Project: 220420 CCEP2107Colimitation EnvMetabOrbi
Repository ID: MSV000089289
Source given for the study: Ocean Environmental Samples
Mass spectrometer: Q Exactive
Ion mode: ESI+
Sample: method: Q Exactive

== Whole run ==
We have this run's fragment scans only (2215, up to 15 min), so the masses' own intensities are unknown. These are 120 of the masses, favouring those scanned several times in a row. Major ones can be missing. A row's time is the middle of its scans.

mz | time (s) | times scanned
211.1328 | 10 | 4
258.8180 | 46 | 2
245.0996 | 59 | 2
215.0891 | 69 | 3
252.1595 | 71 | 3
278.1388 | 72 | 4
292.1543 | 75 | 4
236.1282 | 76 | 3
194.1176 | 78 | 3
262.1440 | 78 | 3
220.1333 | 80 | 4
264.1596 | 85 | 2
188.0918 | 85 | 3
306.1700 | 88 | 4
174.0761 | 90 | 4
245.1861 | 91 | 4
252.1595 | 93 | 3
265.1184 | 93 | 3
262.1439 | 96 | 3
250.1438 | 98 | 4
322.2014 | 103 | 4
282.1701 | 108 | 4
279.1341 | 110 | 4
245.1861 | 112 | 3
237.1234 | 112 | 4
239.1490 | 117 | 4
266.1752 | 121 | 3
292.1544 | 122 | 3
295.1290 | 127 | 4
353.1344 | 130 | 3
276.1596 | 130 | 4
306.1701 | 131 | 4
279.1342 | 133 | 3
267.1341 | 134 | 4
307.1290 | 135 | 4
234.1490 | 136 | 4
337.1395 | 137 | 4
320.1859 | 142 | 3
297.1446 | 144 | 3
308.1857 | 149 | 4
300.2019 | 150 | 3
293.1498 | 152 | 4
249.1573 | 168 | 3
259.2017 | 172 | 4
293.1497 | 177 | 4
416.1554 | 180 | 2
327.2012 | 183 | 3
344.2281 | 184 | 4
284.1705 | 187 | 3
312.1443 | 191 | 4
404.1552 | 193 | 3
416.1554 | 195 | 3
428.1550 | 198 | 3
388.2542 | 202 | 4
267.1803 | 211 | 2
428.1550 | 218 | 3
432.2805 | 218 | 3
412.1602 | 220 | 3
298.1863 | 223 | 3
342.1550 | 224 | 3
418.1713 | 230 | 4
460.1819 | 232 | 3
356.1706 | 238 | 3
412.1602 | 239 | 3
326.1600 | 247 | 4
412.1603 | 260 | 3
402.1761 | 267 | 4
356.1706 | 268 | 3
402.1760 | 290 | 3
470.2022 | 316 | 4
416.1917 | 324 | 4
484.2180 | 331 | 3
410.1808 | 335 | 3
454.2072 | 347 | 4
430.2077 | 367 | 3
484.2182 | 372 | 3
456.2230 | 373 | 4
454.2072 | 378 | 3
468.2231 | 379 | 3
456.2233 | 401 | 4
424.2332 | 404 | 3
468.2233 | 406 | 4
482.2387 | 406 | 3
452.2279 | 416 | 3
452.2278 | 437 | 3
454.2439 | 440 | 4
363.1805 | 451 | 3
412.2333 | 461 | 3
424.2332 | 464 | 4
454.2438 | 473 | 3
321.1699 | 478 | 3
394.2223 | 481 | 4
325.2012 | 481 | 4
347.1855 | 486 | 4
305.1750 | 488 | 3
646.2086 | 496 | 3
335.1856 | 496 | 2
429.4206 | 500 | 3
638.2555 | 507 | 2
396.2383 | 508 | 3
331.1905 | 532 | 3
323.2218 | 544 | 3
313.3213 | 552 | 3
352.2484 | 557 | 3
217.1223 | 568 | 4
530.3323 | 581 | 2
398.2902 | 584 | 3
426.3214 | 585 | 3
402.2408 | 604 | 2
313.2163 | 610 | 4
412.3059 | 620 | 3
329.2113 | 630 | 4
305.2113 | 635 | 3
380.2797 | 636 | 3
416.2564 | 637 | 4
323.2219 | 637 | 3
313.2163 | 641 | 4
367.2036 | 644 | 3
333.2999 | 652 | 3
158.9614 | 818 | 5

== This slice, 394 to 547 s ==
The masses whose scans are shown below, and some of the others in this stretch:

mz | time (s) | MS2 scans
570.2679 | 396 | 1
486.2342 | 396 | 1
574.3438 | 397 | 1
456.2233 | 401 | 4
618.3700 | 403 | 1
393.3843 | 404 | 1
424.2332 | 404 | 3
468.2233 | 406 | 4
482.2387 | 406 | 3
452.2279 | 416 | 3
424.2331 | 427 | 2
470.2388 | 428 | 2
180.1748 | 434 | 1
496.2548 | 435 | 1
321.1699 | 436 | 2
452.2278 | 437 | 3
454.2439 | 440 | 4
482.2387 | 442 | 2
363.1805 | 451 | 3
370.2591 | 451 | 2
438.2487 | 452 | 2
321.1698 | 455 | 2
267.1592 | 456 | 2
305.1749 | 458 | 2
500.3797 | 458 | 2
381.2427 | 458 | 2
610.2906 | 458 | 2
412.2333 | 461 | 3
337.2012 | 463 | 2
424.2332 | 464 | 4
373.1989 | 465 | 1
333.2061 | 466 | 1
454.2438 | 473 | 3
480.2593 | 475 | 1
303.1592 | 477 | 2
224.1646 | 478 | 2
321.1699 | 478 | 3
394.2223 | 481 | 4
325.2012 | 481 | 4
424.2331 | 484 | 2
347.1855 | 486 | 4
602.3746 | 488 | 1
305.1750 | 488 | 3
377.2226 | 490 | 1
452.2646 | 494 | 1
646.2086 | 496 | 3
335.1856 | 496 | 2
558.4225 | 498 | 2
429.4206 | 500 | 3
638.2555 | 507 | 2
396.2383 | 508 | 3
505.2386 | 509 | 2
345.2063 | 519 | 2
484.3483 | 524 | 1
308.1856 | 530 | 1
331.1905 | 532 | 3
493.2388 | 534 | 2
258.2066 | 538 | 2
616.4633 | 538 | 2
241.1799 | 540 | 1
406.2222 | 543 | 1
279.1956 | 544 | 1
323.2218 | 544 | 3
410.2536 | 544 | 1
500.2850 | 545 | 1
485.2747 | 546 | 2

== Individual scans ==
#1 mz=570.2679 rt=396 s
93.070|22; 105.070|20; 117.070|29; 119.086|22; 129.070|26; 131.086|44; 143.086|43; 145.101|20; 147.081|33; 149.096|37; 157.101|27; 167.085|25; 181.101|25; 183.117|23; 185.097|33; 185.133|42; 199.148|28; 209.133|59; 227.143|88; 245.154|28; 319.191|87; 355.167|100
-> Low-mass fragments fit 157.101 C12H13+, 149.096 C10H13O+, 145.101 C11H13+, 143.086 C11H11+, 131.086 C10H11+, 129.070 C10H9+, 119.086 C9H11+, 117.070 C9H9+, 105.070 C8H9+, 93.070 C7H9+.

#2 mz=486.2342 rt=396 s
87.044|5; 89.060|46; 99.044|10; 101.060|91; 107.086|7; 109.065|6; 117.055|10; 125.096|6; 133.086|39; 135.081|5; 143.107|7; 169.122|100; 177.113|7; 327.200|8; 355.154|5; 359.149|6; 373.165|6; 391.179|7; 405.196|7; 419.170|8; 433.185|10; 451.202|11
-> C23H36NO10+; most likely C23H32O10 as [M+NH4]+. No structure assigned.
Peaks: m/z 87.044 C4H7O2+; m/z 89.060 C4H9O2+; m/z 99.044 C5H7O2+; m/z 101.060 C5H9O2+; m/z 107.086 C8H11+; m/z 109.065 C7H9O+; m/z 117.055 C5H9O3+; m/z 125.096 C8H13O+; m/z 133.086 C6H13O3+; m/z 135.081 C9H11O+; m/z 143.107 C8H15O2+; m/z 169.122 C10H17O2+; m/z 177.113 C8H17O4+; m/z 355.154 C21H23O5+; m/z 359.149 C20H23O6+; m/z 373.165 C21H25O6+; m/z 419.170 C22H27O8+

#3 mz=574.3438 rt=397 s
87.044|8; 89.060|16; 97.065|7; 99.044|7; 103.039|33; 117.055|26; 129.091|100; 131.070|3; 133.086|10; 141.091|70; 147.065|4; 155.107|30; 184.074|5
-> C25H52NO13+; most likely C25H48O13 as [M+NH4]+. No structure assigned. Class: Carboxylic acids and derivatives.
Peaks: m/z 87.044 C4H7O2+; m/z 89.060 C4H9O2+; m/z 97.065 C6H9O+; m/z 99.044 C5H7O2+; m/z 103.039 C4H7O3+; m/z 117.055 C5H9O3+; m/z 129.091 C7H13O2+; m/z 133.086 C6H13O3+; m/z 141.091 C8H13O2+; m/z 155.107 C9H15O2+

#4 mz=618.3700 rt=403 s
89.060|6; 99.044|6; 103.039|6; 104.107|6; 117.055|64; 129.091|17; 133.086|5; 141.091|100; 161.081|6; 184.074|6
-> C27H56NO14+; most likely C27H52O14 as [M+NH4]+. No structure assigned. Class: Carboxylic acids and derivatives.
Peaks: m/z 89.060 C4H9O2+; m/z 99.044 C5H7O2+; m/z 103.039 C4H7O3+; m/z 117.055 C5H9O3+; m/z 129.091 C7H13O2+; m/z 133.086 C6H13O3+; m/z 141.091 C8H13O2+; m/z 161.081 C7H13O4+

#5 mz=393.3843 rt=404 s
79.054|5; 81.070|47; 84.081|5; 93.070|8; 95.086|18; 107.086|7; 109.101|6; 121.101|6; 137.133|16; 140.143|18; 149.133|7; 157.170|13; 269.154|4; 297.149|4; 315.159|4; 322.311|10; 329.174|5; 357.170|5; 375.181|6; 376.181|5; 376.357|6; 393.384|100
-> C25H49N2O+; most likely C25H48N2O as [M+H]+. No structure assigned.
Peaks: m/z 79.054 C6H7+; m/z 81.070 C6H9+; m/z 84.081 C5H10N+; m/z 93.070 C7H9+; m/z 95.086 C7H11+; m/z 107.086 C8H11+; m/z 109.101 C8H13+; m/z 121.101 C9H13+; m/z 137.133 C10H17+; m/z 140.143 C9H18N+; m/z 149.133 C11H17+; m/z 157.170 C9H21N2+; m/z 322.311 C21H40NO+; m/z 376.357 C25H46NO+; m/z 393.384 C25H49N2O+ (precursor)

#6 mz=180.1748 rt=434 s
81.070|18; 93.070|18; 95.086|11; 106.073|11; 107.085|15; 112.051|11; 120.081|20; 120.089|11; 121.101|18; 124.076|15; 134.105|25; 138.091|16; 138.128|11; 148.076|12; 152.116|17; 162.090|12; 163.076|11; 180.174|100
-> Tentative composition C12H22N+.

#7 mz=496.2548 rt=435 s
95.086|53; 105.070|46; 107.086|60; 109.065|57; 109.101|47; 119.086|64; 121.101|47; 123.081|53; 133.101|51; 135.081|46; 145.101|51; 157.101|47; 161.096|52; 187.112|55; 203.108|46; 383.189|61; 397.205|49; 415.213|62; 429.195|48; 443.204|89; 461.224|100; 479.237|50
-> C25H38NO9+; most likely C25H34O9 as [M+NH4]+. No structure assigned.
Peaks: m/z 95.086 C7H11+; m/z 105.070 C8H9+; m/z 107.086 C8H11+; m/z 109.065 C7H9O+; m/z 109.101 C8H13+; m/z 119.086 C9H11+; m/z 121.101 C9H13+; m/z 123.081 C8H11O+; m/z 133.101 C10H13+; m/z 135.081 C9H11O+; m/z 145.101 C11H13+; m/z 157.101 C12H13+; m/z 161.096 C11H13O+; m/z 187.112 C13H15O+; m/z 203.108 C13H15O2+

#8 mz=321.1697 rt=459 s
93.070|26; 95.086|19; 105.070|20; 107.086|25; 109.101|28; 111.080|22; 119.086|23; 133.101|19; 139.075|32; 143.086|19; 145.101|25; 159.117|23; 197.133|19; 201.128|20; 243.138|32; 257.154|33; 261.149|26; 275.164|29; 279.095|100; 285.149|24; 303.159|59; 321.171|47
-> C18H25O5+; most likely C18H24O5 as [M+H]+. No structure assigned.
Peaks: m/z 93.070 C7H9+; m/z 95.086 C7H11+; m/z 105.070 C8H9+; m/z 107.086 C8H11+; m/z 109.101 C8H13+; m/z 111.080 C7H11O+; m/z 119.086 C9H11+; m/z 133.101 C10H13+; m/z 139.075 C8H11O2+; m/z 143.086 C11H11+; m/z 145.101 C11H13+; m/z 159.117 C12H15+; m/z 197.133 C15H17+; m/z 201.128 C14H17O+; m/z 243.138 C16H19O2+; m/z 257.154 C17H21O2+; m/z 261.149 C16H21O3+; m/z 275.164 C17H23O3+; m/z 285.149 C18H21O3+; m/z 303.159 C18H23O4+; m/z 321.171 C18H25O5+ (precursor)

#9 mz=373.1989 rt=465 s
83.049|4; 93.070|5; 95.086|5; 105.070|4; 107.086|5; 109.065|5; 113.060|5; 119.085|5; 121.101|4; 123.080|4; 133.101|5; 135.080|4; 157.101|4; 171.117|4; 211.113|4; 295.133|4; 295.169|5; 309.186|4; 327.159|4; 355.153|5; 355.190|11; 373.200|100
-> Tentative composition C20H30NaO5+.
Peaks: m/z 83.049 C5H7O+; m/z 93.070 C7H9+; m/z 95.086 C7H11+; m/z 105.070 C8H9+; m/z 107.086 C8H11+; m/z 109.065 C7H9O+; m/z 113.060 C6H9O2+; m/z 119.085 C9H11+; m/z 121.101 C9H13+; m/z 123.080 C8H11O+; m/z 133.101 C10H13+; m/z 135.080 C9H11O+; m/z 157.101 C12H13+; m/z 171.117 C13H15+; m/z 295.169 C20H23O2+; m/z 373.200 C20H30NaO5+ (precursor)

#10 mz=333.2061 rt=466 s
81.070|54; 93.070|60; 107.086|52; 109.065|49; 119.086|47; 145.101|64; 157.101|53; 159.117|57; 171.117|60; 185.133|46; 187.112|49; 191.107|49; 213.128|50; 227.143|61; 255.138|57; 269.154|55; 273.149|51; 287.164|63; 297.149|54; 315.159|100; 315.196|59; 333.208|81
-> Composition C20H29O4+; not identified further.
Peaks: m/z 81.070 C6H9+; m/z 93.070 C7H9+; m/z 107.086 C8H11+; m/z 109.065 C7H9O+; m/z 119.086 C9H11+; m/z 145.101 C11H13+; m/z 157.101 C12H13+; m/z 159.117 C12H15+; m/z 171.117 C13H15+; m/z 185.133 C14H17+; m/z 187.112 C13H15O+; m/z 191.107 C12H15O2+; m/z 213.128 C15H17O+; m/z 227.143 C16H19O+; m/z 255.138 C17H19O2+; m/z 269.154 C18H21O2+; m/z 273.149 C17H21O3+; m/z 287.164 C18H23O3+; m/z 315.196 C20H27O3+; m/z 333.208 C20H29O4+ (precursor)

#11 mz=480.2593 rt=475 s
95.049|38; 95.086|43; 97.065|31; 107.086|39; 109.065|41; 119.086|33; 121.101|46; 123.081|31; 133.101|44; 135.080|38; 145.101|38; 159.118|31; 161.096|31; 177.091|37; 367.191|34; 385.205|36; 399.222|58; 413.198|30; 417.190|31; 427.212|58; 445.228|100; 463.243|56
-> C25H38NO8+; most likely C25H34O8 as [M+NH4]+. No structure assigned.
Peaks: m/z 95.049 C6H7O+; m/z 95.086 C7H11+; m/z 97.065 C6H9O+; m/z 107.086 C8H11+; m/z 109.065 C7H9O+; m/z 119.086 C9H11+; m/z 121.101 C9H13+; m/z 123.081 C8H11O+; m/z 133.101 C10H13+; m/z 135.080 C9H11O+; m/z 145.101 C11H13+; m/z 159.118 C12H15+; m/z 161.096 C11H13O+; m/z 177.091 C11H13O2+; m/z 367.191 C23H27O4+; m/z 417.190 C23H29O7+; m/z 427.212 C25H31O6+

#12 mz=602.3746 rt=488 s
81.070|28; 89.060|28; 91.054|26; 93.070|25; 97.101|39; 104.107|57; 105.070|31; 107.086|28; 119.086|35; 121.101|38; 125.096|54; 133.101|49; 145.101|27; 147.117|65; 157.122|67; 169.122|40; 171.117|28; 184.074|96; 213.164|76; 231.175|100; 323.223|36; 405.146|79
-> Low-mass fragments fit 171.117 C13H15+, 169.122 C10H17O2+, 157.122 C9H17O2+, 147.117 C11H15+, 145.101 C11H13+, 133.101 C10H13+, 125.096 C8H13O+, 121.101 C9H13+, 119.086 C9H11+, 107.086 C8H11+, 105.070 C8H9+, 104.107 C5H14NO+, 97.101 C7H13+, 93.070 C7H9+, 91.054 C7H7+, 89.060 C4H9O2+, 81.070 C6H9+.

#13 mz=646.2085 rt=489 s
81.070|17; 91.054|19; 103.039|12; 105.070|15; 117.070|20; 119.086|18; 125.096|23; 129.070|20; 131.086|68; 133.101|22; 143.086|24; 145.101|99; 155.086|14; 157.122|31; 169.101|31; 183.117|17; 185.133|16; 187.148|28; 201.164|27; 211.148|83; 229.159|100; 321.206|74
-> Low-mass fragments fit 169.101 C13H13+, 157.122 C9H17O2+, 155.086 C12H11+, 145.101 C11H13+, 143.086 C11H11+, 133.101 C10H13+, 131.086 C10H11+, 129.070 C10H9+, 125.096 C8H13O+, 119.086 C9H11+, 117.070 C9H9+, 105.070 C8H9+, 103.039 C4H7O3+, 91.054 C7H7+, 81.070 C6H9+. Ranked ion formulas (unconfirmed): C38H32NO9+, score 0.13.

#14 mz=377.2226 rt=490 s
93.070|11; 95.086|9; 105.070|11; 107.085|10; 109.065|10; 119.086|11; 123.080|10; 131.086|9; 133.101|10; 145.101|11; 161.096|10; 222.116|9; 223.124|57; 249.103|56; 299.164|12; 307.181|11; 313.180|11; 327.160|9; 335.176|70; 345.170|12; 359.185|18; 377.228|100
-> Mass differences fit C3H6 to 335.176. Low-mass fragments fit 145.101 C11H13+, 133.101 C10H13+, 131.086 C10H11+, 123.080 C8H11O+, 119.086 C9H11+, 109.065 C7H9O+, 107.085 C8H11+, 105.070 C8H9+, 95.086 C7H11+, 93.070 C7H9+. Ranked ion formulas (unconfirmed): C24H29N2O2+, score 0.44.

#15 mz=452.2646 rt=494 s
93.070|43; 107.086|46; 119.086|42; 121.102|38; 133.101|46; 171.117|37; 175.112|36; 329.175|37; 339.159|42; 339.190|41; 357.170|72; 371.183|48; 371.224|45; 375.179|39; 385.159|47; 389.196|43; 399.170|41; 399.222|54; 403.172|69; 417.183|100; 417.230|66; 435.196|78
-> Composition C24H38NO7+; not identified further.
Peaks: m/z 93.070 C7H9+; m/z 107.086 C8H11+; m/z 119.086 C9H11+; m/z 121.102 C9H13+; m/z 133.101 C10H13+; m/z 171.117 C13H15+; m/z 175.112 C12H15O+; m/z 339.159 C21H23O4+; m/z 357.170 C21H25O5+; m/z 389.196 C22H29O6+

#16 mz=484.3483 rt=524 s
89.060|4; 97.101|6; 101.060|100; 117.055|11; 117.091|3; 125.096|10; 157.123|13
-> C23H50NO9+; most likely C23H46O9 as [M+NH4]+. No structure assigned.
Peaks: m/z 89.060 C4H9O2+; m/z 97.101 C7H13+; m/z 101.060 C5H9O2+; m/z 117.055 C5H9O3+; m/z 125.096 C8H13O+; m/z 157.123 C9H17O2+

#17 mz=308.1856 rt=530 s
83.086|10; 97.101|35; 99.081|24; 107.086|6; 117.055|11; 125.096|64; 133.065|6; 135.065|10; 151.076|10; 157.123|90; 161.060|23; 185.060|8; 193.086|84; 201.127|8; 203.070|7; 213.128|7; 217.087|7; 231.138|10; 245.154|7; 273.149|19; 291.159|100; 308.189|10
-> C17H26NO4+; most likely C17H22O4 as [M+NH4]+. No structure assigned.
Peaks: m/z 83.086 C6H11+; m/z 97.101 C7H13+; m/z 99.081 C6H11O+; m/z 107.086 C8H11+; m/z 117.055 C5H9O3+; m/z 125.096 C8H13O+; m/z 133.065 C9H9O+; m/z 135.065 C5H11O4+; m/z 151.076 C9H11O2+; m/z 157.123 C9H17O2+; m/z 161.060 C10H9O2+; m/z 193.086 C11H13O3+; m/z 201.127 C14H17O+; m/z 213.128 C15H17O+; m/z 231.138 C15H19O2+; m/z 245.154 C16H21O2+; m/z 273.149 C17H21O3+; m/z 291.159 C17H23O4+; m/z 308.189 C17H26NO4+ (precursor)

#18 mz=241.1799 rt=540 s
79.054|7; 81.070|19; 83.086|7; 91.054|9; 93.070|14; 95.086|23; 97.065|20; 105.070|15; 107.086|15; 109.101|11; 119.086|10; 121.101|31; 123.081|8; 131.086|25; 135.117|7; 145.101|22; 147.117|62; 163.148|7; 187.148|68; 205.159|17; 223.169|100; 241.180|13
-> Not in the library, but it fragments like FA 18:2;O offset by -56.0626 = -C4H8. Ion C14H25O3+, neutral C14H24O3. Likely change: C4H8 fewer (shorter chain). The link is tentative.
Peaks: m/z 79.054 C6H7+; m/z 81.070 C6H9+; m/z 83.086 C6H11+; m/z 91.054 C7H7+; m/z 93.070 C7H9+; m/z 95.086 C7H11+; m/z 97.065 C6H9O+; m/z 105.070 C8H9+; m/z 107.086 C8H11+; m/z 109.101 C8H13+; m/z 119.086 C9H11+; m/z 121.101 C9H13+; m/z 123.081 C8H11O+; m/z 131.086 C10H11+; m/z 135.117 C10H15+; m/z 145.101 C11H13+; m/z 147.117 C11H15+; m/z 163.148 C12H19+; m/z 187.148 C14H19+; m/z 205.159 C14H21O+; m/z 223.169 C14H23O2+; m/z 241.180 C14H25O3+ (precursor)

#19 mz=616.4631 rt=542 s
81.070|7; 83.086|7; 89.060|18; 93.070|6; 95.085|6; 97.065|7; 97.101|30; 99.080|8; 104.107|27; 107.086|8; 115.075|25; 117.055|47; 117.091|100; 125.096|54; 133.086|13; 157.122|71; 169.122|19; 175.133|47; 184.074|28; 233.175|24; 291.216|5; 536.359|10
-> Composition C30H66NO11+; not identified further.
Peaks: m/z 81.070 C6H9+; m/z 83.086 C6H11+; m/z 89.060 C4H9O2+; m/z 93.070 C7H9+; m/z 95.085 C7H11+; m/z 97.065 C6H9O+; m/z 97.101 C7H13+; m/z 99.080 C6H11O+; m/z 107.086 C8H11+; m/z 115.075 C6H11O2+; m/z 117.055 C5H9O3+; m/z 117.091 C6H13O2+; m/z 125.096 C8H13O+; m/z 133.086 C6H13O3+; m/z 157.122 C9H17O2+; m/z 169.122 C10H17O2+; m/z 175.133 C9H19O3+; m/z 233.175 C12H25O4+; m/z 291.216 C15H31O5+

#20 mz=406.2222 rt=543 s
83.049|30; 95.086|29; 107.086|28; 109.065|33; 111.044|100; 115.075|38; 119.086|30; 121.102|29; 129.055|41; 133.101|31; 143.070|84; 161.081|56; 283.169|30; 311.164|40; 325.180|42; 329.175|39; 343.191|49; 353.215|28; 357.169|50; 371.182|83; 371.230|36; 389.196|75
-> C22H32NO6+; most likely C22H28O6 as [M+NH4]+. No structure assigned.
Peaks: m/z 83.049 C5H7O+; m/z 95.086 C7H11+; m/z 107.086 C8H11+; m/z 109.065 C7H9O+; m/z 111.044 C6H7O2+; m/z 115.075 C6H11O2+; m/z 119.086 C9H11+; m/z 121.102 C9H13+; m/z 129.055 C6H9O3+; m/z 133.101 C10H13+; m/z 143.070 C7H11O3+; m/z 161.081 C7H13O4+; m/z 283.169 C19H23O2+; m/z 311.164 C20H23O3+; m/z 325.180 C21H25O3+; m/z 329.175 C20H25O4+; m/z 343.191 C21H27O4+; m/z 357.169 C21H25O5+; m/z 389.196 C22H29O6+

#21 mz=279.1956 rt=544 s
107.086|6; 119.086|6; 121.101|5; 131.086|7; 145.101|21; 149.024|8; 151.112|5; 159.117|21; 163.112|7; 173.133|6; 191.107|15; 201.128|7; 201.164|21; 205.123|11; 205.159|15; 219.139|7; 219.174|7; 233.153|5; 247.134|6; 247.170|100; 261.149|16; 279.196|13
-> Level 3: related to the [M+H]+ ion of Methyl jasmonate, CCC=CCC1C(=O)CCC1CC(=O)OC, with +C4H6 (+54.0470 Da). Likely C17H26O3, observed as [M+H]+. The formula is firmer than the structure.
Peaks: m/z 107.086 C8H11+; m/z 119.086 C9H11+; m/z 121.101 C9H13+; m/z 131.086 C10H11+; m/z 145.101 C11H13+; m/z 151.112 C10H15O+; m/z 159.117 C12H15+; m/z 163.112 C11H15O+; m/z 173.133 C13H17+; m/z 191.107 C12H15O2+; m/z 201.164 C15H21+; m/z 205.123 C13H17O2+; m/z 205.159 C14H21O+; m/z 219.139 C14H19O2+; m/z 219.174 C15H23O+; m/z 247.170 C16H23O2+; m/z 279.196 C17H27O3+ (precursor)

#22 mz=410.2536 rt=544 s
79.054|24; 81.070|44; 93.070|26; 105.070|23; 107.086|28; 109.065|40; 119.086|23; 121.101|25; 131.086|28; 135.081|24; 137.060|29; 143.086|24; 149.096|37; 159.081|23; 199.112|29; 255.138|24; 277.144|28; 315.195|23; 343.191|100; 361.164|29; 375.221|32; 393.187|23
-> C22H36NO6+; most likely C22H32O6 as [M+NH4]+. No structure assigned.
Peaks: m/z 79.054 C6H7+; m/z 81.070 C6H9+; m/z 93.070 C7H9+; m/z 105.070 C8H9+; m/z 107.086 C8H11+; m/z 109.065 C7H9O+; m/z 119.086 C9H11+; m/z 121.101 C9H13+; m/z 131.086 C10H11+; m/z 135.081 C9H11O+; m/z 137.060 C8H9O2+; m/z 143.086 C11H11+; m/z 149.096 C10H13O+; m/z 159.081 C11H11O+; m/z 199.112 C14H15O+; m/z 277.144 C16H21O4+; m/z 315.195 C20H27O3+; m/z 343.191 C21H27O4+

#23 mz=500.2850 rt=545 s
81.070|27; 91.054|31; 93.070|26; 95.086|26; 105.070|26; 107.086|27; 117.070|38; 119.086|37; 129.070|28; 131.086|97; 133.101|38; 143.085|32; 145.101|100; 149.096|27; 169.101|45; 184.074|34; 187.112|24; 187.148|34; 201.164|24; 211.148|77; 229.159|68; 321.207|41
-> Ranked ion formulas (unconfirmed): C25H42NO9+, score 0.71. Top candidate: [M+NH4]+ of C25H38O9. If C25H42NO9+: fragments: 321.207 C19H29O4+, 229.159 C16H21O+, 211.148 C16H19+, 201.164 C15H21+, 187.148 C14H19+, 187.112 C13H15O+, 169.101 C13H13+, 149.096 C10H13O+, 145.101 C11H13+, 143.085 C11H11+, 133.101 C10H13+, 131.086 C10H11+, 129.070 C10H9+, 119.086 C9H11+, 117.070 C9H9+, 107.086 C8H11+, 105.070 C8H9+, 95.086 C7H11+, 93.070 C7H9+, 91.054 C7H7+, 81.070 C6H9+. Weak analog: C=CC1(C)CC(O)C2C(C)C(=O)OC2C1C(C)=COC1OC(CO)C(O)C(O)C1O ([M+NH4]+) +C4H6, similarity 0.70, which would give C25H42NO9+.

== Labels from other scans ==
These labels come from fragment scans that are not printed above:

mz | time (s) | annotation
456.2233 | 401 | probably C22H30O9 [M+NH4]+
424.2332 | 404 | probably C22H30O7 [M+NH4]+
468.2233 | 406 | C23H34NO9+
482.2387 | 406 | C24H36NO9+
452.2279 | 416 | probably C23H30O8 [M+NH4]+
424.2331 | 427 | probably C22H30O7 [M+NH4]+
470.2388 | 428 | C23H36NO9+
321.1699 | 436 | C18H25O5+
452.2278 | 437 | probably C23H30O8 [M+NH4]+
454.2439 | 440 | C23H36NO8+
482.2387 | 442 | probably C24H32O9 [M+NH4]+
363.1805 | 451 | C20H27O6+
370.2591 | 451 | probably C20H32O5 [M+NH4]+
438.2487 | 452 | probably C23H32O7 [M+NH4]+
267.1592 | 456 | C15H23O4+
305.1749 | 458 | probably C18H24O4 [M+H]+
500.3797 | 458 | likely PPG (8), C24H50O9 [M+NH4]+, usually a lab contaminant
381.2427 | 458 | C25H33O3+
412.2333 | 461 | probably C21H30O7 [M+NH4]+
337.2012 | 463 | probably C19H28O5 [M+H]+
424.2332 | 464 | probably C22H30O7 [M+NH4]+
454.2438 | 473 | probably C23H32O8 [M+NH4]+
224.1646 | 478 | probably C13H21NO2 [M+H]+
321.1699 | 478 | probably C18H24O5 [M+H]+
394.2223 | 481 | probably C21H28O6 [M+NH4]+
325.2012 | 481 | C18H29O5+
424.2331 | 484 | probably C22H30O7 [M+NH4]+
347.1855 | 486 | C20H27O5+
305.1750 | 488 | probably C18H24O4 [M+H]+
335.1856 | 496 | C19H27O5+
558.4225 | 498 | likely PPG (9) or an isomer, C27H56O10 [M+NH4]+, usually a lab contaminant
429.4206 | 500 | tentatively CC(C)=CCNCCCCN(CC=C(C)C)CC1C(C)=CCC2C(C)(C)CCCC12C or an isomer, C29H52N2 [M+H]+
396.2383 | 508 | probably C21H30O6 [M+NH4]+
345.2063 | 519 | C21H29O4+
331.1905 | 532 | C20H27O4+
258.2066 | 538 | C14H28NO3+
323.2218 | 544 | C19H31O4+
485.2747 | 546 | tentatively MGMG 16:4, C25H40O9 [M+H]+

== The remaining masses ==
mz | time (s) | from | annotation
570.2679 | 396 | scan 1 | unknown
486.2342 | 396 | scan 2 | probably C23H32O10 [M+NH4]+
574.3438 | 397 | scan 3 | probably C25H48O13 [M+NH4]+, in a PEG-type series, so probably a contaminant
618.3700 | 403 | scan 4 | probably C27H52O14 [M+NH4]+, in a PEG-type series, so probably a contaminant
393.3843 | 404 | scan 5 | probably C25H48N2O [M+H]+
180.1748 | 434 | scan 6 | tentatively C12H22N+
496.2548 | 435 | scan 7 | probably C25H34O9 [M+NH4]+
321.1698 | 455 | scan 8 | probably C18H24O5 [M+H]+
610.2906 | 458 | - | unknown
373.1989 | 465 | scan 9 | tentatively C20H30NaO5+
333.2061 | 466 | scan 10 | C20H29O4+
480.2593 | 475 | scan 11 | probably C25H34O8 [M+NH4]+
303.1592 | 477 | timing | probably [M+H-H2O]+ of the molecule that gives 321.1699 (C18H24O5)
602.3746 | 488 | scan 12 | unknown
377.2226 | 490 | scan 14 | unknown
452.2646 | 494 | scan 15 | C24H38NO7+
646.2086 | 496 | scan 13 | unknown
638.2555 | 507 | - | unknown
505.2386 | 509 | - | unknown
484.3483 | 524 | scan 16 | probably C23H46O9 [M+NH4]+
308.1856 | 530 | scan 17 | probably C17H22O4 [M+NH4]+
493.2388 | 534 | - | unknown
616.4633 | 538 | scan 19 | C30H66NO11+
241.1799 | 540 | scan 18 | C14H25O3+
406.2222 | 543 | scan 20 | probably C22H28O6 [M+NH4]+
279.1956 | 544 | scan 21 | probably C17H26O3 [M+H]+
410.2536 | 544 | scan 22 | probably C22H32O6 [M+NH4]+
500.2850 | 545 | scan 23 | unknown

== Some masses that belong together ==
- At 478 s, 2 masses probably come from one molecule, C18H24O5: 321.1699 [M+H]+ and 303.1592 [M+H-H2O]+.